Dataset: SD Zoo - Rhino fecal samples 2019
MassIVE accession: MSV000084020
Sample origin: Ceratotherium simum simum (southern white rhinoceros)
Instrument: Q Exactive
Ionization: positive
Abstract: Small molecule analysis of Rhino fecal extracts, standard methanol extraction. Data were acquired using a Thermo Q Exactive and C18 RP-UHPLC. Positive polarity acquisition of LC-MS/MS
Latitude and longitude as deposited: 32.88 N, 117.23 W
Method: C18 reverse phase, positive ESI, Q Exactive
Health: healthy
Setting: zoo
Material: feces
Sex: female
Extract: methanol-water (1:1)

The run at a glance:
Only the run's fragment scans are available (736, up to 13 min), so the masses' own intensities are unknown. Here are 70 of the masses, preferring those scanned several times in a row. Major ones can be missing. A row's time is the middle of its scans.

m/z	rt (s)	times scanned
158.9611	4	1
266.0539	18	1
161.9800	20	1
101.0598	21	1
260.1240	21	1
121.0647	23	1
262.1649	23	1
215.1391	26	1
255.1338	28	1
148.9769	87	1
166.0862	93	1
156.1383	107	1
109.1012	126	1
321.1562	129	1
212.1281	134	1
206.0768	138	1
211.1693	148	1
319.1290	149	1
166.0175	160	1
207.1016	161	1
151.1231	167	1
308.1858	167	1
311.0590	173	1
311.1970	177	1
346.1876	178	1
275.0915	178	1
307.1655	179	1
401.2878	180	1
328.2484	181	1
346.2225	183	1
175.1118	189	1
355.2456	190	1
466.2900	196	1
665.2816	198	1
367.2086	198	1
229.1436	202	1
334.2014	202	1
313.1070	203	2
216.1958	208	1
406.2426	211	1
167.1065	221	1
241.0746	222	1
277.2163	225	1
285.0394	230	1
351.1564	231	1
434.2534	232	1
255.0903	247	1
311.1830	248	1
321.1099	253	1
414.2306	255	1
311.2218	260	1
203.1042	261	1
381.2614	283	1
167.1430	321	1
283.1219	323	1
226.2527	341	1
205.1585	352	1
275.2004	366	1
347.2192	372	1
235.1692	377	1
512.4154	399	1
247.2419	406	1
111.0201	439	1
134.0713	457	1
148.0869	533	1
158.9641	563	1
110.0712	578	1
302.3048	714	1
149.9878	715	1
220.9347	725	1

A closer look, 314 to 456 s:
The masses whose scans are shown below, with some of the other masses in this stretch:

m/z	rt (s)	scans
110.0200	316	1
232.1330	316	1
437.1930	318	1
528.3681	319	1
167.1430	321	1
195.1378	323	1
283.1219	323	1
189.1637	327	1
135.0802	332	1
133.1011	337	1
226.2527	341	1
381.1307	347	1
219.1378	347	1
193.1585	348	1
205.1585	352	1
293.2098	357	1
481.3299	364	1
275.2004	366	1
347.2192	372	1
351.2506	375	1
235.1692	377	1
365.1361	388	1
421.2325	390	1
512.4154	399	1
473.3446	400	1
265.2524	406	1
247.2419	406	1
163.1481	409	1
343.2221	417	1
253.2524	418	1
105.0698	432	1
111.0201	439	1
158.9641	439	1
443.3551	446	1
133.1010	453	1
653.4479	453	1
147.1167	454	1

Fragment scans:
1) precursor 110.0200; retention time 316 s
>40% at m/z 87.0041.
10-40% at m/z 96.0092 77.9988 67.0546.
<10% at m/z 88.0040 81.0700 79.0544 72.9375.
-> Unassigned.

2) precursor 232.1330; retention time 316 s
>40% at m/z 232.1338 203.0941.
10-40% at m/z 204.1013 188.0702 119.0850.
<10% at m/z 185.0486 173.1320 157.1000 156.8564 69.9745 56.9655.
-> [M+H]+ of C14H17NO2, probably 7-Diethylamino-4-methylcoumarin, CCN(CC)c1ccc2c(C)cc(=O)oc2c1.
Candidates for C14H17NO2 [M+H]+, with the chance of each: 7-Diethylamino-4-methylcoumarin, CCN(CC)c1ccc2c(C)cc(=O)oc2c1, p=0.81; other, p=0.19
Fragment ions: 232.1338 precursor; 204.1013 C12H14NO2+; 203.0941 C12H13NO2+•; 188.0702 C11H10NO2+; 173.1320 C13H17+; 119.0850 C9H11+

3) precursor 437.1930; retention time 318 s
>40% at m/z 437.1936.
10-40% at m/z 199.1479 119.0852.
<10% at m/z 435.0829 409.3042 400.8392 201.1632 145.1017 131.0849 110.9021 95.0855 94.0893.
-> Ion formula probably C24H30NaO6+. A better scan would help confirm this.
Fragment ions: 437.1936 precursor; 201.1632 C15H21+; 199.1479 C15H19+; 145.1017 C11H13+; 131.0849 C10H11+; 119.0852 C9H11+; 95.0855 C7H11+

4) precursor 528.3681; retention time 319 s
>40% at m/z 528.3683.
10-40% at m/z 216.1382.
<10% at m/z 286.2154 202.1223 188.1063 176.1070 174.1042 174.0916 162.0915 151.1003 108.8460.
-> Ion formula probably C32H50NO5+.
Fragment ions: 528.3683 precursor; 216.1382 C14H18NO+; 202.1223 C13H16NO+; 188.1063 C12H14NO+; 176.1070 C11H14NO+; 174.1042 C12H14O+•; 174.0916 C11H12NO+; 162.0915 C10H12NO+

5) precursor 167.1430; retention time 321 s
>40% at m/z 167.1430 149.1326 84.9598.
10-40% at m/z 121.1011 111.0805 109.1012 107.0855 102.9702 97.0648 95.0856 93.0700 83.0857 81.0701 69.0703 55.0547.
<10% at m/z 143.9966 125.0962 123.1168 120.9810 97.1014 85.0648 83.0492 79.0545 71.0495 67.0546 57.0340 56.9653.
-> Ion formula C11H19O+; adduct and structure open.
Fragment ions: 167.1430 precursor; 149.1326 C11H17+; 125.0962 C8H13O+; 121.1011 C9H13+; 111.0805 C7H11O+; 109.1012 C8H13+; 107.0855 C8H11+; 97.1014 C7H13+; 97.0648 C6H9O+; 95.0856 C7H11+; 93.0700 C7H9+; 85.0648 C5H9O+; 83.0857 C6H11+; 81.0701 C6H9+; 79.0545 C6H7+; 71.0495 C4H7O+; 69.0703 C5H9+; 67.0546 C5H7+; 57.0340 C3H5O+; 55.0547 C4H7+

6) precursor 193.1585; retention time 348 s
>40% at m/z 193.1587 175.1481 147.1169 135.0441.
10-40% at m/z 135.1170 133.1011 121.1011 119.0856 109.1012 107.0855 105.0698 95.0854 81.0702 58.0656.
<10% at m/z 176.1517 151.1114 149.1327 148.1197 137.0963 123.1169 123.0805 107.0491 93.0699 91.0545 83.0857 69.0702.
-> C13H21O+; most likely C13H20O as [M+H]+. No structure assigned.
Fragment ions: 193.1587 precursor; 175.1481 C13H19+; 151.1114 C10H15O+; 149.1327 C11H17+; 147.1169 C11H15+; 137.0963 C9H13O+; 135.1170 C10H15+; 133.1011 C10H13+; 123.0805 C8H11O+; 121.1011 C9H13+; 119.0856 C9H11+; 109.1012 C8H13+; 107.0855 C8H11+; 105.0698 C8H9+; 95.0854 C7H11+; 93.0699 C7H9+; 83.0857 C6H11+; 81.0702 C6H9+; 69.0702 C5H9+

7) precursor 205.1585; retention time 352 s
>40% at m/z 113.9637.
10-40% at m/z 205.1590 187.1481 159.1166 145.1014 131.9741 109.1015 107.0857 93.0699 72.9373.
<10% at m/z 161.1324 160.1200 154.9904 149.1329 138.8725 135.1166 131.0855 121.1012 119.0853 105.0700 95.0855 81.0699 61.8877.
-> Ion formula C14H21O+; adduct and structure open. Much of the strong signal is not assigned to this ion.

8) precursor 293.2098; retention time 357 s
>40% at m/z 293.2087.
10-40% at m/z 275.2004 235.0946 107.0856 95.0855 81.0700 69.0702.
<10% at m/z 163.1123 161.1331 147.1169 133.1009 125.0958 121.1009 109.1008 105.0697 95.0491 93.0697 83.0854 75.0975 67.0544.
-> Losses from the precursor: H2O to 275.2004. Low-mass fragments fit 163.1123 C11H15O+, 147.1169 C11H15+, 133.1009 C10H13+, 125.0958 C8H13O+, 121.1009 C9H13+, 109.1008 C8H13+, 107.0856 C8H11+, 105.0697 C8H9+, 95.0855 C7H11+, 95.0491 C6H7O+, 93.0697 C7H9+, 83.0854 C6H11+, 81.0700 C6H9+, 69.0702 C5H9+, 67.0544 C5H7+.

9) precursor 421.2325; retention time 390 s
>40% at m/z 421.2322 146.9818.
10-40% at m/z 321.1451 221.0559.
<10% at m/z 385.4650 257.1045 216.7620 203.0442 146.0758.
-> C18H39NaO7P+; most likely C18H39O7P as [M+Na]+. No structure assigned.
Candidates for C18H39O7P [M+Na]+, with the chance of each: Tri(butoxyethyl)phosphate, CCCCOCCOP(=O)(OCCOCCCC)OCCOCCCC, p=0.17; other, p=0.83
Fragment ions: 421.2322 precursor; 221.0559 C6H15NaO5P+; 203.0442 C6H13NaO4P+; 146.9818 C2H5NaO4P+

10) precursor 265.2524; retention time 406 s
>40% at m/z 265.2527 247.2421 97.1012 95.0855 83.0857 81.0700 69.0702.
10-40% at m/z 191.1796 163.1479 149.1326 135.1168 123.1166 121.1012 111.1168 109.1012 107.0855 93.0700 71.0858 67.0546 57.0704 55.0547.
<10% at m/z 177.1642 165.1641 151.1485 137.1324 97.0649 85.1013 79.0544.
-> C18H34O2, seen as [M+H-H2O]+: FA 18:1. The chain is known only by its carbons and double bonds.
Fragment ions: 265.2527 precursor; 247.2421 C18H31+; 191.1796 C14H23+; 177.1642 C13H21+; 165.1641 C12H21+; 163.1479 C12H19+; 151.1485 C11H19+; 149.1326 C11H17+; 137.1324 C10H17+; 135.1168 C10H15+; 123.1166 C9H15+; 121.1012 C9H13+; 111.1168 C8H15+; 109.1012 C8H13+; 107.0855 C8H11+; 97.1012 C7H13+; 97.0649 C6H9O+; 95.0855 C7H11+; 93.0700 C7H9+; 85.1013 C6H13+; 83.0857 C6H11+; 81.0700 C6H9+; 79.0544 C6H7+; 71.0858 C5H11+; 69.0702 C5H9+; 67.0546 C5H7+; 57.0704 C4H9+; 55.0547 C4H7+

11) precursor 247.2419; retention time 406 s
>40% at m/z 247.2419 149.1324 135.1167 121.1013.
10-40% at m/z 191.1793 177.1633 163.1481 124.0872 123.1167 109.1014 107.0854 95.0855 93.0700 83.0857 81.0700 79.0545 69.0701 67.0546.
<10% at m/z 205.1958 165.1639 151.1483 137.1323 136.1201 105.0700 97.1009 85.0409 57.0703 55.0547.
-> Elutes with scan 10, and together they fit one molecule, C18H34O2, as [M+H-H2O]+ there and [M+H-2H2O]+ here. That would make the ion C18H31+.
Fragment ions: 247.2419 precursor; 205.1958 C15H25+; 191.1793 C14H23+; 177.1633 C13H21+; 165.1639 C12H21+; 163.1481 C12H19+; 151.1483 C11H19+; 149.1324 C11H17+; 137.1323 C10H17+; 135.1167 C10H15+; 123.1167 C9H15+; 121.1013 C9H13+; 109.1014 C8H13+; 107.0854 C8H11+; 105.0700 C8H9+; 97.1009 C7H13+; 95.0855 C7H11+; 93.0700 C7H9+; 83.0857 C6H11+; 81.0700 C6H9+; 79.0545 C6H7+; 69.0701 C5H9+; 67.0546 C5H7+; 57.0703 C4H9+; 55.0547 C4H7+

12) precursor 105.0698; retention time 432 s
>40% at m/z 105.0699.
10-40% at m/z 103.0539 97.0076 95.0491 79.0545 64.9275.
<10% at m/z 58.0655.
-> Ion formula probably C8H9+. Another ion of the same compound would help confirm this.

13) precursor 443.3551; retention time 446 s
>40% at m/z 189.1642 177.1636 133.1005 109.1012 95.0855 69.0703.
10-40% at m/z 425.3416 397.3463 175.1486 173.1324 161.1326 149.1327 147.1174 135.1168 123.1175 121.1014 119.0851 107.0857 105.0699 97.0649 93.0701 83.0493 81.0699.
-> Ranked ion formulas (unconfirmed): C26H51O3S+ 0.54. If C26H51O3S+: peaks explained: 189.1642 C14H21+, 177.1636 C13H21+, 175.1486 C13H19+, 173.1324 C13H17+, 161.1326 C12H17+, 149.1327 C11H17+, 147.1174 C11H15+, 135.1168 C10H15+, 133.1005 C10H13+, 123.1175 C9H15+, 121.1014 C9H13+, 119.0851 C9H11+, 109.1012 C8H13+, 107.0857 C8H11+, 105.0699 C8H9+, 97.0649 C6H9O+, 95.0855 C7H11+, 93.0701 C7H9+, 83.0493 C5H7O+, 81.0699 C6H9+, 69.0703 C5H9+.

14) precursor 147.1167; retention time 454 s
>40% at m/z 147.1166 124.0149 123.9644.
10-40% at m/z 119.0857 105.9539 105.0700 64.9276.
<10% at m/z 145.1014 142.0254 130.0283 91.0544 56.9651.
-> Ion formula probably C11H15+. Much of the strong signal is not assigned to this ion.

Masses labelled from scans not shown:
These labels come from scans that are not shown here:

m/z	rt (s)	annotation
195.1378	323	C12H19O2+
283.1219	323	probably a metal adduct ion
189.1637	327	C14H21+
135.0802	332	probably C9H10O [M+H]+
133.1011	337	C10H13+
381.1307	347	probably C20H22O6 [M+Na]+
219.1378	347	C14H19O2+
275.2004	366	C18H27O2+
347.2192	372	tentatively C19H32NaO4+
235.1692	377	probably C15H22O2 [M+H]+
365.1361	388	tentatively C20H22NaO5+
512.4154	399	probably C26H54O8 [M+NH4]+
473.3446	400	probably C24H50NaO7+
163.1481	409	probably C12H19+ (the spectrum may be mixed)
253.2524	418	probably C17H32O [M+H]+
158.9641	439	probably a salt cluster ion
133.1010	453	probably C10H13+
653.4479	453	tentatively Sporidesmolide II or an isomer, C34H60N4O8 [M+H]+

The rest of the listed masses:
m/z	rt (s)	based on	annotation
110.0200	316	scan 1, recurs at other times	unlabelled (perhaps background, or a peak's tail)
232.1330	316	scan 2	likely 7-Diethylamino-4-methylcoumarin, C14H17NO2 [M+H]+, usually a lab contaminant
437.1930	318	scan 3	tentatively C24H30NaO6+
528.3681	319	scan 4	tentatively C32H50NO5+
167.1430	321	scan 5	C11H19O+
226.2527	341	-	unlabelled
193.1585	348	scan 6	probably C13H20O [M+H]+
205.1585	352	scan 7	probably C14H21O+ (the spectrum may be mixed)
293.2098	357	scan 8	unlabelled
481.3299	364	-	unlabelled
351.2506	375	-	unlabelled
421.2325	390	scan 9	probably C18H39O7P [M+Na]+
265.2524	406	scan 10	putatively FA 18:1, C18H34O2 [M+H-H2O]+
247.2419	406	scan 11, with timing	probably [M+H-2H2O]+ of the molecule that gives 265.2524 (putatively FA 18:1)
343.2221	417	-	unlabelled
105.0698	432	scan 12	tentatively C8H9+
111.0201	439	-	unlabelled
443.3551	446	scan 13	unlabelled
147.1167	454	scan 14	tentatively C11H15+ (the spectrum may be mixed)

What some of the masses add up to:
- At 406 s, 2 masses probably come from one molecule, putatively FA 18:1 (C18H34O2): 265.2524 [M+H-H2O]+ and 247.2419 [M+H-2H2O]+.